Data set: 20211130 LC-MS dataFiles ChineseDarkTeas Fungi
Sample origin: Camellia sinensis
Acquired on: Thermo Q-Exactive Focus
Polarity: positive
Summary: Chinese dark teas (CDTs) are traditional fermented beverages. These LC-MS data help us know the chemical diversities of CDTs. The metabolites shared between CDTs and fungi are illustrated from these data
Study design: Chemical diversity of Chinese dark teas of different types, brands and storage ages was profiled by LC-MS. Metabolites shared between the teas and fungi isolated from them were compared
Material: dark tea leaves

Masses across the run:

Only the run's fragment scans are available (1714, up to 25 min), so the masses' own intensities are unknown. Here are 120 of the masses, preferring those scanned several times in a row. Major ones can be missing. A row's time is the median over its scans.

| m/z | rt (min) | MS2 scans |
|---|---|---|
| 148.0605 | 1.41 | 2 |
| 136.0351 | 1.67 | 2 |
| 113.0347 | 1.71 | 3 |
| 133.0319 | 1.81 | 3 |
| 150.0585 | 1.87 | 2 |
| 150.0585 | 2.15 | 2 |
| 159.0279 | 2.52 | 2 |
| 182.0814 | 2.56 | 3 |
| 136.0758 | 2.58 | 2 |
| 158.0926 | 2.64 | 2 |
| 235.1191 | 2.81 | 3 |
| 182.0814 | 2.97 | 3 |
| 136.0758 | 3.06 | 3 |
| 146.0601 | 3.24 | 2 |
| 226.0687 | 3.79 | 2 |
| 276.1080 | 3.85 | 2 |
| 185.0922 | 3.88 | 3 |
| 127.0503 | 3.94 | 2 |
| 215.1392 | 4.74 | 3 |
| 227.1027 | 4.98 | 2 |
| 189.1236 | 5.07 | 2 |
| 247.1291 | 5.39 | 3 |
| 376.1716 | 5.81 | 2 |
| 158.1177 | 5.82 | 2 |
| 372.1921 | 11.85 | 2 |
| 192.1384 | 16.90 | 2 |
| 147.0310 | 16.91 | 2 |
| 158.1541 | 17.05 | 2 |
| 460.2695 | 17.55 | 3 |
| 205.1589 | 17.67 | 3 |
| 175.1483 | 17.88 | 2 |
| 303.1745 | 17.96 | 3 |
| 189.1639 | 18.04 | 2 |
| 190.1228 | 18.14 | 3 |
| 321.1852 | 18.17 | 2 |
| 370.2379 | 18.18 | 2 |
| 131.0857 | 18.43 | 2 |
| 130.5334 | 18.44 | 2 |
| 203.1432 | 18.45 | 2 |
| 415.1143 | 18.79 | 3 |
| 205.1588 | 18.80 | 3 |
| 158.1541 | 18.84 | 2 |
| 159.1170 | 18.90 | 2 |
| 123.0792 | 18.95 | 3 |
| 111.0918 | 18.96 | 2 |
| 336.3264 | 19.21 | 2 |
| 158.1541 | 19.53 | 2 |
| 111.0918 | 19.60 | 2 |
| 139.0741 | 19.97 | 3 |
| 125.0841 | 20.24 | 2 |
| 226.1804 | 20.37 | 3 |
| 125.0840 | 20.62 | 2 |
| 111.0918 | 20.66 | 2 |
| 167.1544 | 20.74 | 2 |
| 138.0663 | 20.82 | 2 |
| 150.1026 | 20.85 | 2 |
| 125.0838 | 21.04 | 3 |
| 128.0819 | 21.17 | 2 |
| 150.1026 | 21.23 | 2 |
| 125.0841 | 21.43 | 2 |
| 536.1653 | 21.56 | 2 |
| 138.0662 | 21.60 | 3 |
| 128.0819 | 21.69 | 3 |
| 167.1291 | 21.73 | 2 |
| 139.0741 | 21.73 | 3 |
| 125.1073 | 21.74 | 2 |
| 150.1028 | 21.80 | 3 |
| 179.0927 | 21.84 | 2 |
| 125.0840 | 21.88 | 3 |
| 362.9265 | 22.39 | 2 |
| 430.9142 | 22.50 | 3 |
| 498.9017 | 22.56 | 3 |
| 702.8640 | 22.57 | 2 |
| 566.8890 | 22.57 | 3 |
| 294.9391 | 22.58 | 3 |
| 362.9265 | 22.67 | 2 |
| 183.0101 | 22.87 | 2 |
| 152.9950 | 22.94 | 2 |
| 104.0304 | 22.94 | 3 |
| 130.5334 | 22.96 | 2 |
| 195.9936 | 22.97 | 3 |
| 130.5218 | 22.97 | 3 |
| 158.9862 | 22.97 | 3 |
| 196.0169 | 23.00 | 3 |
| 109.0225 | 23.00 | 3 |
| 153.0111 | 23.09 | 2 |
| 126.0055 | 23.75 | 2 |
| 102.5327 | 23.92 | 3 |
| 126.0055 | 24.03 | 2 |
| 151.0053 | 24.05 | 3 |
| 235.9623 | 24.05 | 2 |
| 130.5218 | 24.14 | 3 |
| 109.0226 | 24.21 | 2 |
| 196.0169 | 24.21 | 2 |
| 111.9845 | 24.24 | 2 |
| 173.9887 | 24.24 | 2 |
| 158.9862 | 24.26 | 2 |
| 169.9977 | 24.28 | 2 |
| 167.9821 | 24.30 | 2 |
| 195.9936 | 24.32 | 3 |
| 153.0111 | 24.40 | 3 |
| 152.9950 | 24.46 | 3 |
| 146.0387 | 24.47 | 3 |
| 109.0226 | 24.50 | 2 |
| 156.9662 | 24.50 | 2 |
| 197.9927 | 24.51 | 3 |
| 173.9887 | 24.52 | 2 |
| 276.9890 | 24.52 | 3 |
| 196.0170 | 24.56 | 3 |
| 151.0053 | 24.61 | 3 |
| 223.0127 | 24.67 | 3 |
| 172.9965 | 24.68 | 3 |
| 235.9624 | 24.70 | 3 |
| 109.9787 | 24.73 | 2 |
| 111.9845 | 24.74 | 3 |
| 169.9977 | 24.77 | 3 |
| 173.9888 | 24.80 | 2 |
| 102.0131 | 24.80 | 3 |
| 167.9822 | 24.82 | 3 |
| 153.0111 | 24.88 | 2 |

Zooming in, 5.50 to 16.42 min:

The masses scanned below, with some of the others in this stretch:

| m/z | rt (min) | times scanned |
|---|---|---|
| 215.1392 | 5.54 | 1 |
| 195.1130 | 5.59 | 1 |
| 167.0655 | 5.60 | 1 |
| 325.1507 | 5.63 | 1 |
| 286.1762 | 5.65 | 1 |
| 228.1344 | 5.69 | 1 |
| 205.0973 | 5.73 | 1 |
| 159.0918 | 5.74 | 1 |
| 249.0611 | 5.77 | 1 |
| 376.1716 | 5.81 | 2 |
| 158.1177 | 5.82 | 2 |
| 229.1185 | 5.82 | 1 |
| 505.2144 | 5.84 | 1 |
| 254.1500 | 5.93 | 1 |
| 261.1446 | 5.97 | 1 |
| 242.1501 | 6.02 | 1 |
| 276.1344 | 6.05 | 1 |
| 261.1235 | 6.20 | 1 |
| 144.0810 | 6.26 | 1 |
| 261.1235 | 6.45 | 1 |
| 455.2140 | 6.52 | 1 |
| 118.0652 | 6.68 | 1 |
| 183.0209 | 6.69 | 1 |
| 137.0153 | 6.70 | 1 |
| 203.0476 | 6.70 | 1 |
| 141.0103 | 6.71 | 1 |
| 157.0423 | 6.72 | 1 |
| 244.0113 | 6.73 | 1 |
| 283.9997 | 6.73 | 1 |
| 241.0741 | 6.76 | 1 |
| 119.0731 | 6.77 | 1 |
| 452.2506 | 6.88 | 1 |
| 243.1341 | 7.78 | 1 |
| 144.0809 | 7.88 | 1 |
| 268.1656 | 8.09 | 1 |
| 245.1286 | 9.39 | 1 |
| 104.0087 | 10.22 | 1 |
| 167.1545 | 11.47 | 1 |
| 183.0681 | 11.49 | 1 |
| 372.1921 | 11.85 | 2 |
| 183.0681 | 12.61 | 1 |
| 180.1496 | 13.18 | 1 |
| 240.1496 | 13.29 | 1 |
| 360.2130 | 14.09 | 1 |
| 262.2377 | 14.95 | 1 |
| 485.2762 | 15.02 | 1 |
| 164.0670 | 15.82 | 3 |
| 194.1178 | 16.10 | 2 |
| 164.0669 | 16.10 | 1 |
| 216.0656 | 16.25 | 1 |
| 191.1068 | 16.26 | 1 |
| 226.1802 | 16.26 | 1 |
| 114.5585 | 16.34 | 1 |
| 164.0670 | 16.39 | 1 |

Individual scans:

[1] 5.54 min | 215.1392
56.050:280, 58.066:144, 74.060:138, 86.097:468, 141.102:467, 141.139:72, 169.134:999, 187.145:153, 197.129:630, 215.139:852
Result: Ion C10H19N2O3+, likely [M+H]+ of C10H18N2O3; structure open. Confidence 0.96.
Ranked candidates for C10H18N2O3 [M+H]+: 0.20 CC(C)CC1NC(=O)C(C(C)O)NC1=O; 0.08 3-butan-2-yl-6-(1-hydroxyethyl)piperazine-2,5-dione, CCC(C)C1NC(=O)C(C(C)O)NC1=O (in silico); 0.72 other
Peak formulas, by exact mass: m/z 215.139 C10H19N2O3+ (precursor); m/z 197.129 C10H17N2O2+ (H2O lost); m/z 187.145 C9H19N2O2+ (CO lost); m/z 169.134 C9H17N2O+ (CH2O2 lost); m/z 141.139 C8H17N2+ (C2H2O3 lost); m/z 141.102 C7H13N2O+ (C3H6O2 lost); m/z 86.097 C5H12N+; m/z 74.060 C3H8NO+; m/z 58.066 C3H8N+; m/z 56.050 C3H6N+

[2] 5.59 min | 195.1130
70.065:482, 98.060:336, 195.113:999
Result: Composition C10H15N2O2+; not identified further. Confidence 0.99. Likely class: Carboxylic acids and derivatives.
Peak formulas, by exact mass: m/z 195.113 C10H15N2O2+ (precursor); m/z 98.060 C5H8NO+ (C5H7NO lost); m/z 70.065 C4H8N+

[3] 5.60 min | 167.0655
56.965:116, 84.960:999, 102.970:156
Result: Reads as inorganic or metal-containing ion. Confidence 0.80.

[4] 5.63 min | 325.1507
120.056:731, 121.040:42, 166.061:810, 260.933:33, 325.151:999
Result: Formula only (level 4): C14H20N4O5, [M+H]+.
Peak formulas, by exact mass: m/z 325.151 C14H21N4O5+ (precursor); m/z 166.061 C7H8N3O2+; m/z 121.040 C6H5N2O+; m/z 120.056 C6H6N3+

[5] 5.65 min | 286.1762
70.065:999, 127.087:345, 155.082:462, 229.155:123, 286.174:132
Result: Ion C13H24N3O4+, likely [M+H]+ of C13H23N3O4; structure open. Confidence 0.99.
Peak formulas, by exact mass: m/z 286.174 C13H24N3O4+ (precursor); m/z 229.155 C11H21N2O3+ (C2H3NO lost); m/z 155.082 C7H11N2O2+; m/z 127.087 C6H11N2O+; m/z 70.065 C4H8N+

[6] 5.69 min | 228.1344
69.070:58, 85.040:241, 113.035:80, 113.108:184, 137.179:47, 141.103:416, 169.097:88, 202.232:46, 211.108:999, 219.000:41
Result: Ion C10H18N3O3+, likely [M+H]+ of C10H17N3O3; structure open. Confidence 0.89.
Ranked candidates for C10H17N3O3 [M+H]+: 0.39 Cordycedipeptide A, CCC(C)C1NC(=O)C(CC(N)=O)NC1=O; 0.20 CC(C)CC1NC(=O)C(CC(N)=O)NC1=O; 0.41 other
Peak formulas, by exact mass: m/z 211.108 C10H15N2O3+ (NH3 lost); m/z 169.097 C8H13N2O2+ (C2H5NO lost); m/z 141.103 C7H13N2O+ (C3H5NO2 lost); m/z 113.108 C6H13N2+; m/z 113.035 C4H5N2O2+; m/z 85.040 C3H5N2O+; m/z 69.070 C5H9+

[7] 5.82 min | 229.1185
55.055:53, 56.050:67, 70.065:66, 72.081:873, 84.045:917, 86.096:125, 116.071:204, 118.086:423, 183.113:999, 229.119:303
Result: Composition C10H17N2O4+; not identified further. Confidence 1.00. Likely class: Carboxylic acids and derivatives.
Ranked candidates for C10H16N2O4 [M+H]+: 0.29 Pyroglutamylvaline, CC(C)C(NC(=O)C1CCC(=O)N1)C(=O)O; 0.07 3-(3,6-dioxo-5-propan-2-ylpiperazin-2-yl)propanoic acid, CC(C)C1NC(=O)C(CCC(=O)O)NC1=O; 0.64 other
Peak formulas, by exact mass: m/z 229.119 C10H17N2O4+ (precursor); m/z 183.113 C9H15N2O2+ (CH2O2 lost); m/z 118.086 C5H12NO2+; m/z 116.071 C5H10NO2+; m/z 86.096 C5H12N+; m/z 84.045 C4H6NO+; m/z 72.081 C4H10N+; m/z 70.065 C4H8N+; m/z 56.050 C3H6N+; m/z 55.055 C4H7+

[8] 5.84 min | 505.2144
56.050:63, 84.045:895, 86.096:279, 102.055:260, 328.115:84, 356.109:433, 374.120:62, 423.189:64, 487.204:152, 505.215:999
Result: Ion C20H33N4O11+, likely [M+H]+ of C20H32N4O11; structure open. Confidence 0.98.
Ranked candidates for C20H32N4O11 [M+H]+: 0.07 CC(C)CC(NC(=O)C(CCC(=O)O)NC(=O)C(CC(=O)O)NC(=O)C(N)CCC(=O)O)C(=O)O (in silico); 0.04 CCC(C)C(NC(=O)C(CCC(=O)O)NC(=O)C(CC(=O)O)NC(=O)C(N)CCC(=O)O)C(=O)O (in silico); 0.89 other
Peak formulas, by exact mass: m/z 505.215 C20H33N4O11+ (precursor); m/z 487.204 C20H31N4O10+ (H2O lost); m/z 423.189 C19H27N4O7+; m/z 374.120 C14H20N3O9+; m/z 356.109 C14H18N3O8+; m/z 328.115 C13H18N3O7+; m/z 102.055 C4H8NO2+; m/z 86.096 C5H12N+; m/z 84.045 C4H6NO+; m/z 56.050 C3H6N+

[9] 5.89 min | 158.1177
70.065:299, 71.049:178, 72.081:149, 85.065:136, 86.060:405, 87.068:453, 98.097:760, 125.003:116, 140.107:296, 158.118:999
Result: Ion C8H16NO2+, likely [M+H]+ of C8H15NO2; structure open. Confidence 0.76.
Peak formulas, by exact mass: m/z 158.118 C8H16NO2+ (precursor); m/z 140.107 C8H14NO+ (H2O lost); m/z 98.097 C6H12N+ (C2H4O2 lost); m/z 86.060 C4H8NO+ (C4H8O lost); m/z 85.065 C5H9O+ (C3H7NO lost); m/z 72.081 C4H10N+ (C4H6O2 lost); m/z 71.049 C4H7O+ (C4H9NO lost); m/z 70.065 C4H8N+ (C4H8O2 lost)

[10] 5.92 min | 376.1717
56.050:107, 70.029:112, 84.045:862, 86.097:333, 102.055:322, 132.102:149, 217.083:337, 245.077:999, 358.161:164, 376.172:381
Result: Ion C15H26N3O8+, likely [M+H]+ of C15H25N3O8; structure open. Confidence 0.93.
Ranked candidates for C15H25N3O8 [M+H]+: 0.09 Asp-Glu-Ile, CCC(C)C(NC(=O)C(CCC(=O)O)NC(=O)C(N)CC(=O)O)C(=O)O; 0.08 Asp-Glu-Leu, CC(C)CC(NC(=O)C(CCC(=O)O)NC(=O)C(N)CC(=O)O)C(=O)O; 0.83 other
Peak formulas, by exact mass: m/z 376.172 C15H26N3O8+ (precursor); m/z 358.161 C15H24N3O7+ (H2O lost); m/z 245.077 C9H13N2O6+; m/z 217.083 C8H13N2O5+; m/z 132.102 C6H14NO2+; m/z 102.055 C4H8NO2+; m/z 86.097 C5H12N+; m/z 84.045 C4H6NO+; m/z 70.029 C3H4NO+; m/z 56.050 C3H6N+

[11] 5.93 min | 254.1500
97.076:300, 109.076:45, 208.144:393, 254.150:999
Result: Ion C12H20N3O3+, likely [M+H]+ of C12H19N3O3; structure open. Confidence 0.94.
Peak formulas, by exact mass: m/z 254.150 C12H20N3O3+ (precursor); m/z 208.144 C11H18N3O+ (CH2O2 lost); m/z 109.076 C6H9N2+; m/z 97.076 C5H9N2+

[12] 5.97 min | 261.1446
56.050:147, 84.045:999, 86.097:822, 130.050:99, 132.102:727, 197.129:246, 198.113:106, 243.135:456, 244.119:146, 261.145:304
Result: [M+H]+ of C11H20N2O5. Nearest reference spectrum gamma-Glutamylleucine, C(=O)(O)C(N)CCC(O)=NC(CC(C)C)C(=O)O; the fit is partial, so an isomer is as likely.
Peak formulas, by exact mass: m/z 261.145 C11H21N2O5+ (precursor); m/z 244.119 C11H18NO5+ (NH3 lost); m/z 243.135 C11H19N2O4+ (H2O lost); m/z 198.113 C10H16NO3+ (CH5NO2 lost); m/z 132.102 C6H14NO2+; m/z 130.050 C5H8NO3+; m/z 86.097 C5H12N+; m/z 84.045 C4H6NO+; m/z 56.050 C3H6N+

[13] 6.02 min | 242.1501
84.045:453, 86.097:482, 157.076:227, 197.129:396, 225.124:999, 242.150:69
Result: Tentatively CC(C)CC1NC(=O)C(CCC(N)=O)NC1=O or a related isomer (C11H19N3O3, [M+H]+). Confidence 0.62.
Peak formulas, by exact mass: m/z 242.150 C11H20N3O3+ (precursor); m/z 225.124 C11H17N2O3+ (NH3 lost); m/z 197.129 C10H17N2O2+ (CH3NO lost); m/z 157.076 C10H9N2+; m/z 86.097 C5H12N+; m/z 84.045 C4H6NO+

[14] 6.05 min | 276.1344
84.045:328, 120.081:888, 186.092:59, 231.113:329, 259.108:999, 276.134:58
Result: Composition C14H18N3O3+; not identified further. Confidence 1.00.
Peak formulas, by exact mass: m/z 276.134 C14H18N3O3+ (precursor); m/z 259.108 C14H15N2O3+ (NH3 lost); m/z 231.113 C13H15N2O2+ (CH3NO lost); m/z 186.092 C12H12NO+ (C2H6N2O2 lost); m/z 120.081 C8H10N+; m/z 84.045 C4H6NO+

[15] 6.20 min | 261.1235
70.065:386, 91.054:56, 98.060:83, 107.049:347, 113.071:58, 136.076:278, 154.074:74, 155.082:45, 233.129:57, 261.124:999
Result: C14H16N2O3, seen as [M+H]+. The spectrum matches cyclo(tyrosyl-prolyl), O=C1C(Cc2ccc(O)cc2)N=C(O)C2CCCN12 (MSI level 2).
Peak formulas, by exact mass: m/z 261.124 C14H17N2O3+ (precursor); m/z 233.129 C13H17N2O2+ (CO lost); m/z 155.082 C7H11N2O2+; m/z 154.074 C7H10N2O2+•; m/z 136.076 C8H10NO+ tyrosine immonium; m/z 113.071 C5H9N2O+; m/z 107.049 C7H7O+ hydroxybenzyl; m/z 98.060 C5H8NO+; m/z 70.065 C4H8N+ pyrrolinium (proline/pyrrolidine immonium)

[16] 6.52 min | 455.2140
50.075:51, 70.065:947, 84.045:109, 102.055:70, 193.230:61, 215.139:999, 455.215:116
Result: Composition C20H31N4O8+; not identified further. Confidence 0.96.
Peak formulas, by exact mass: m/z 455.215 C20H31N4O8+ (precursor); m/z 215.139 C10H19N2O3+; m/z 102.055 C4H8NO2+; m/z 84.045 C4H6NO+; m/z 70.065 C4H8N+

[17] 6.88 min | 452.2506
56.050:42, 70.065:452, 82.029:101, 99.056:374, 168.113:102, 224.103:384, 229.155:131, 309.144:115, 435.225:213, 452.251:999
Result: Ion C21H34N5O6+, likely [M+H]+ of C21H33N5O6; structure open. Confidence 0.94.
Peak formulas, by exact mass: m/z 452.251 C21H34N5O6+ (precursor); m/z 435.225 C21H31N4O6+ (NH3 lost); m/z 309.144 C15H21N2O5+; m/z 229.155 C11H21N2O3+; m/z 224.103 C10H14N3O3+; m/z 168.113 C8H14N3O+; m/z 99.056 C4H7N2O+; m/z 82.029 C4H4NO+; m/z 70.065 C4H8N+; m/z 56.050 C3H6N+

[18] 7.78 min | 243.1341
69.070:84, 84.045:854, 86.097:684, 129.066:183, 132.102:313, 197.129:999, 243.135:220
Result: Ion C11H19N2O4+, likely [M+H]+ of C11H18N2O4; structure open. Confidence 0.83. Likely class: Carboxylic acids and derivatives.
Ranked candidates for C11H18N2O4 [M+H]+: 0.04 3-(5-butan-2-yl-3,6-dioxopiperazin-2-yl)propanoic acid, CCC(C)C1NC(=O)C(CCC(=O)O)NC1=O; 0.04 PyroglutamylIsoleucine, CCC(C)C(NC(=O)C1CCC(=O)N1)C(=O)O; 0.04 Pyroglutamylleucine, CC(C)CC(NC(=O)C1CCC(=O)N1)C(=O)O; 0.88 other
Peak formulas, by exact mass: m/z 243.135 C11H19N2O4+ (precursor); m/z 197.129 C10H17N2O2+ (CH2O2 lost); m/z 132.102 C6H14NO2+; m/z 129.066 C5H9N2O2+; m/z 86.097 C5H12N+; m/z 84.045 C4H6NO+; m/z 69.070 C5H9+

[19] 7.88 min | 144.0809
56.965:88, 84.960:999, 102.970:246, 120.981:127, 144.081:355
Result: Tentative composition C10H10N+. Some main peaks are unassigned, so the spectrum may be mixed.

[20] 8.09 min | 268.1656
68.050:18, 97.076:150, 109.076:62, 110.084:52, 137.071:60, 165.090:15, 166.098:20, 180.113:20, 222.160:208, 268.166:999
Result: Ion C13H22N3O3+, likely [M+H]+ of C13H21N3O3; structure open. Confidence 0.98.
Ranked candidates for C13H21N3O3 [M+H]+: 0.17 Cc1ncn(CC(=O)NC(CC(C)C)C(=O)O)c1C (in silico); 0.83 other
Peak formulas, by exact mass: m/z 268.166 C13H22N3O3+ (precursor); m/z 222.160 C12H20N3O+ (CH2O2 lost); m/z 180.113 C9H14N3O+ (C4H8O2 lost); m/z 166.098 C8H12N3O+; m/z 137.071 C7H9N2O+; m/z 109.076 C6H9N2+; m/z 97.076 C5H9N2+; m/z 68.050 C4H6N+

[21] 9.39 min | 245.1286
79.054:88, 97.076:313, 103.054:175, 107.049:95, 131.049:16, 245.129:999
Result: Composition C14H17N2O2+; not identified further. Confidence 1.00.
Peak formulas, by exact mass: m/z 245.129 C14H17N2O2+ (precursor); m/z 131.049 C9H7O+; m/z 107.049 C7H7O+; m/z 103.054 C8H7+; m/z 97.076 C5H9N2+; m/z 79.054 C6H7+

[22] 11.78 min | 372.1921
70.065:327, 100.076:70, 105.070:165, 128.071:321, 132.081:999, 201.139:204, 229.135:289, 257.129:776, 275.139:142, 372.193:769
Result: Ion C20H26N3O4+, likely [M+H]+ of C20H25N3O4; structure open. Confidence 0.73.
Peak formulas, by exact mass: m/z 372.193 C20H26N3O4+ (precursor); m/z 275.139 C15H19N2O3+ (C5H7NO lost); m/z 257.129 C15H17N2O2+; m/z 229.135 C14H17N2O+; m/z 201.139 C13H17N2+; m/z 132.081 C9H10N+; m/z 128.071 C6H10NO2+; m/z 105.070 C8H9+; m/z 100.076 C5H10NO+; m/z 70.065 C4H8N+

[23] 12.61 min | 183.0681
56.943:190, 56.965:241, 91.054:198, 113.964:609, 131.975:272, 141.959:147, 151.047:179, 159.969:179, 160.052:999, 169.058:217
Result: Small ions: 91.054 C7H7+. No formula scored well. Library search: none.

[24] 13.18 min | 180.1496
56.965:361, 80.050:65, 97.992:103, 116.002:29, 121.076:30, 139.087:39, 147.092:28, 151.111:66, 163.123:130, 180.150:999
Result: Precursor loses NH3 to 163.123. Small ions: 163.123 C10H15N2+, 121.076 C7H9N2+, 80.050 C5H6N+. No formula scored well. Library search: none.

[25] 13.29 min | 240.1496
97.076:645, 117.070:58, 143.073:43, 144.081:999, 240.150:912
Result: Ion C15H18N3+, likely [M+H]+ of C15H17N3; structure open. Confidence 0.92.
Peak formulas, by exact mass: m/z 240.150 C15H18N3+ (precursor); m/z 144.081 C10H10N+ (C5H8N2 lost); m/z 117.070 C9H9+; m/z 97.076 C5H9N2+

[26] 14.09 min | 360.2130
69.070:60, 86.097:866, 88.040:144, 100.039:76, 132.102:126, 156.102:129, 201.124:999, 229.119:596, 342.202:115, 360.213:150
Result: Ion C16H30N3O6+, likely [M+H]+ of C16H29N3O6; structure open. Confidence 0.97.
Ranked candidates for C16H29N3O6 [M+H]+: 0.11 Asp-Ile-Ile, CCC(C)C(NC(=O)C(NC(=O)C(N)CC(=O)O)C(C)CC)C(=O)O; 0.08 Asp-Leu-Ile, CCC(C)C(NC(=O)C(CC(C)C)NC(=O)C(N)CC(=O)O)C(=O)O; 0.07 Asp-Leu-Leu, CC(C)CC(NC(=O)C(CC(C)C)NC(=O)C(N)CC(=O)O)C(=O)O; 0.07 Asp-Ile-Leu, CCC(C)C(NC(=O)C(N)CC(=O)O)C(=O)NC(CC(C)C)C(=O)O; 0.67 other
Peak formulas, by exact mass: m/z 360.213 C16H30N3O6+ (precursor); m/z 229.119 C10H17N2O4+; m/z 201.124 C9H17N2O3+; m/z 156.102 C8H14NO2+; m/z 132.102 C6H14NO2+; m/z 100.039 C4H6NO2+; m/z 88.040 C3H6NO2+; m/z 86.097 C5H12N+; m/z 69.070 C5H9+

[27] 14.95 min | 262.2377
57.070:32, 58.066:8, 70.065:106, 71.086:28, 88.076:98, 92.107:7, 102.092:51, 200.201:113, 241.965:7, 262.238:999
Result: Composition C14H32NO3+; not identified further. Confidence 1.00.
Peak formulas, by exact mass: m/z 262.238 C14H32NO3+ (precursor); m/z 200.201 C12H26NO+ (C2H6O2 lost); m/z 102.092 C5H12NO+; m/z 88.076 C4H10NO+; m/z 71.086 C5H11+; m/z 70.065 C4H8N+; m/z 58.066 C3H8N+; m/z 57.070 C4H9+

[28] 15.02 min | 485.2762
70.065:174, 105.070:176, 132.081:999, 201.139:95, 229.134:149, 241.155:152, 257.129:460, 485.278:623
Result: Composition C26H37N4O5+; not identified further. Confidence 0.92.
Peak formulas, by exact mass: m/z 485.278 C26H37N4O5+ (precursor); m/z 257.129 C15H17N2O2+; m/z 241.155 C12H21N2O3+; m/z 229.134 C14H17N2O+; m/z 201.139 C13H17N2+; m/z 132.081 C9H10N+; m/z 105.070 C8H9+; m/z 70.065 C4H8N+

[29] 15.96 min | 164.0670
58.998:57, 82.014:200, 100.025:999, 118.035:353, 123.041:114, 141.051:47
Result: Reads as magnesium adduct ion (MgC6H10N3O+). Confidence 0.56.

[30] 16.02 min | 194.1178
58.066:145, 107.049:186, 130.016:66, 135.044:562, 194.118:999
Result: Ion C11H16NO2+, likely [M]+ of C11H16NO2; structure open. Confidence 0.87.
Ranked candidates for C11H16NO2 [M]+: 0.52 (4-carboxyphenyl)methyl-trimethylazanium, C[N+](C)(C)Cc1ccc(C(=O)O)cc1; 0.06 (3-carboxyphenyl)methyl-trimethylazanium, C[N+](C)(C)Cc1cccc(C(=O)O)c1; 0.42 other
Peak formulas, by exact mass: m/z 194.118 C11H16NO2+ (precursor); m/z 135.044 C8H7O2+ (C3H9N lost); m/z 107.049 C7H7O+ (C4H9NO lost); m/z 58.066 C3H8N+

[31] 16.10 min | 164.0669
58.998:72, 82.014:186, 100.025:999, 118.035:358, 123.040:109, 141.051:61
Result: Reads as magnesium adduct ion (MgC6H10N3O+). Confidence 0.56.

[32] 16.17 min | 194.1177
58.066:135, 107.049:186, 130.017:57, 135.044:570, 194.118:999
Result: Ion C11H16NO2+, likely [M]+ of C11H16NO2; structure open. Confidence 0.87.
Ranked candidates for C11H16NO2 [M]+: 0.52 (4-carboxyphenyl)methyl-trimethylazanium, C[N+](C)(C)Cc1ccc(C(=O)O)cc1; 0.06 (3-carboxyphenyl)methyl-trimethylazanium, C[N+](C)(C)Cc1cccc(C(=O)O)c1; 0.42 other
Peak formulas, by exact mass: m/z 194.118 C11H16NO2+ (precursor); m/z 135.044 C8H7O2+ (C3H9N lost); m/z 107.049 C7H7O+ (C4H9NO lost); m/z 58.066 C3H8N+

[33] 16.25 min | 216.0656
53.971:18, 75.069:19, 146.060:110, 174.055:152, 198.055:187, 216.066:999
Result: Ion C12H10NO3+, likely [M+H]+ of C12H9NO3; structure open. Confidence 0.90.
Ranked candidates for C12H9NO3 [M+H]+: 0.19 1-(4-acetylphenyl)pyrrole-2,5-dione, CC(=O)c1ccc(N2C(=O)C=CC2=O)cc1; 0.05 N-(5,8-dioxonaphthalen-1-yl)acetamide, CC(=O)Nc1cccc2c1C(=O)C=CC2=O; 0.76 other
Peak formulas, by exact mass: m/z 216.066 C12H10NO3+ (precursor); m/z 198.055 C12H8NO2+ (H2O lost); m/z 174.055 C10H8NO2+ (C2H2O lost); m/z 146.060 C9H8NO+ (C3H2O2 lost)

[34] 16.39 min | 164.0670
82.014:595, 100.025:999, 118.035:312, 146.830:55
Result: Reads as magnesium adduct ion (MgC6H10N3O+). A better scan would help confirm this. Confidence 0.81.

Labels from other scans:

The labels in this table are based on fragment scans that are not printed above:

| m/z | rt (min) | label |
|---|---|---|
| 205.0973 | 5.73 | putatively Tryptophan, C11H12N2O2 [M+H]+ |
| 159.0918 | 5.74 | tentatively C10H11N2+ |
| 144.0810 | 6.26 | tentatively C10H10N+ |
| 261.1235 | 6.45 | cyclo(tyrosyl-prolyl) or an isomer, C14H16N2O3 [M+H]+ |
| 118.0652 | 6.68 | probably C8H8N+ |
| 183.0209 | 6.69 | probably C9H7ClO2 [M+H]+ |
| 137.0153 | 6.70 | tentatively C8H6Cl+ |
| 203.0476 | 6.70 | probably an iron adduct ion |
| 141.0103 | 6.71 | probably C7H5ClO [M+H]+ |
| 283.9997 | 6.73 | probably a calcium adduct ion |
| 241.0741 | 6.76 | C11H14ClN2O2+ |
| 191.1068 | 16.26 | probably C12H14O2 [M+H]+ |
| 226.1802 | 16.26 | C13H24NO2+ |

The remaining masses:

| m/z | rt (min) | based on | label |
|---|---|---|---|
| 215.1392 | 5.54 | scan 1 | probably C10H18N2O3 [M+H]+ |
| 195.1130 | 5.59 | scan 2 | C10H15N2O2+ |
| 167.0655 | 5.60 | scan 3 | probably an inorganic or metal-containing ion |
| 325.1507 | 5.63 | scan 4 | probably C14H20N4O5 [M+H]+ |
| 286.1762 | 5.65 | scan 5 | probably C13H23N3O4 [M+H]+ |
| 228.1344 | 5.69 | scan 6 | probably C10H17N3O3 [M+H]+ |
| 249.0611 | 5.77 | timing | probably [M+2Na-H]+ of the molecule that gives 205.0973 (putatively Tryptophan) |
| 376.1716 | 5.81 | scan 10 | probably C15H25N3O8 [M+H]+ |
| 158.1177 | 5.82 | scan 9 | probably C8H15NO2 [M+H]+ |
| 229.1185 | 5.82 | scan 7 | C10H17N2O4+ |
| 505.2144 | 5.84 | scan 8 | probably C20H32N4O11 [M+H]+ |
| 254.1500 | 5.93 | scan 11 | probably C12H19N3O3 [M+H]+ |
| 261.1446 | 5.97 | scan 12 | tentatively gamma-Glutamylleucine or an isomer, C11H20N2O5 [M+H]+ |
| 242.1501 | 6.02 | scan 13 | tentatively CC(C)CC1NC(=O)C(CCC(N)=O)NC1=O or an isomer, C11H19N3O3 [M+H]+ |
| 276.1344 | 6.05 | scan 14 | C14H18N3O3+ |
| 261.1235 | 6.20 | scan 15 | putatively cyclo(tyrosyl-prolyl), C14H16N2O3 [M+H]+ |
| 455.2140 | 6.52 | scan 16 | C20H31N4O8+ |
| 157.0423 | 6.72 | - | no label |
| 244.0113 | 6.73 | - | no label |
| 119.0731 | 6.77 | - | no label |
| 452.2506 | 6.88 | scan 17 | probably C21H33N5O6 [M+H]+ |
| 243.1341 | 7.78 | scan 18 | probably C11H18N2O4 [M+H]+ |
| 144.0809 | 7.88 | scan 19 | tentatively C10H10N+ (the spectrum may be mixed) |
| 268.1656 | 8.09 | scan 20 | probably C13H21N3O3 [M+H]+ |
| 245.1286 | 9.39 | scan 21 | C14H17N2O2+ |
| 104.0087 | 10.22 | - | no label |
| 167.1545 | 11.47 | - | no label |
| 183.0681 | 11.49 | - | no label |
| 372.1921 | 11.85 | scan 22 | probably C20H25N3O4 [M+H]+ |
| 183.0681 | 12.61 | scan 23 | no label |
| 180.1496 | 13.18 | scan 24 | no label |
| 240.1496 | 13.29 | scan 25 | probably C15H17N3 [M+H]+ |
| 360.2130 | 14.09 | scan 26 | probably C16H29N3O6 [M+H]+ |
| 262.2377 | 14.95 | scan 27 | C14H32NO3+ |
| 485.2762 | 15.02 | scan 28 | C26H37N4O5+ |
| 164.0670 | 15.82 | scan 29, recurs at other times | probably a magnesium adduct ion (perhaps background, or a peak's tail) |
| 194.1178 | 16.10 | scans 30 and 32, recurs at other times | probably C11H16NO2 [M]+ (perhaps background, or a peak's tail) |
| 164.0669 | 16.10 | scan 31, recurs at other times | probably a magnesium adduct ion (perhaps background, or a peak's tail) |
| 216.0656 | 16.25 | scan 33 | probably C12H9NO3 [M+H]+ |
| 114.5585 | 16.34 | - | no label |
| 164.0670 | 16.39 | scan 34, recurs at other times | probably a magnesium adduct ion (perhaps background, or a peak's tail) |

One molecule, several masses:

- At 5.73 min, 2 masses probably come from one molecule, putatively Tryptophan (C11H12N2O2): 205.0973 [M+H]+ and 249.0611 [M+2Na-H]+.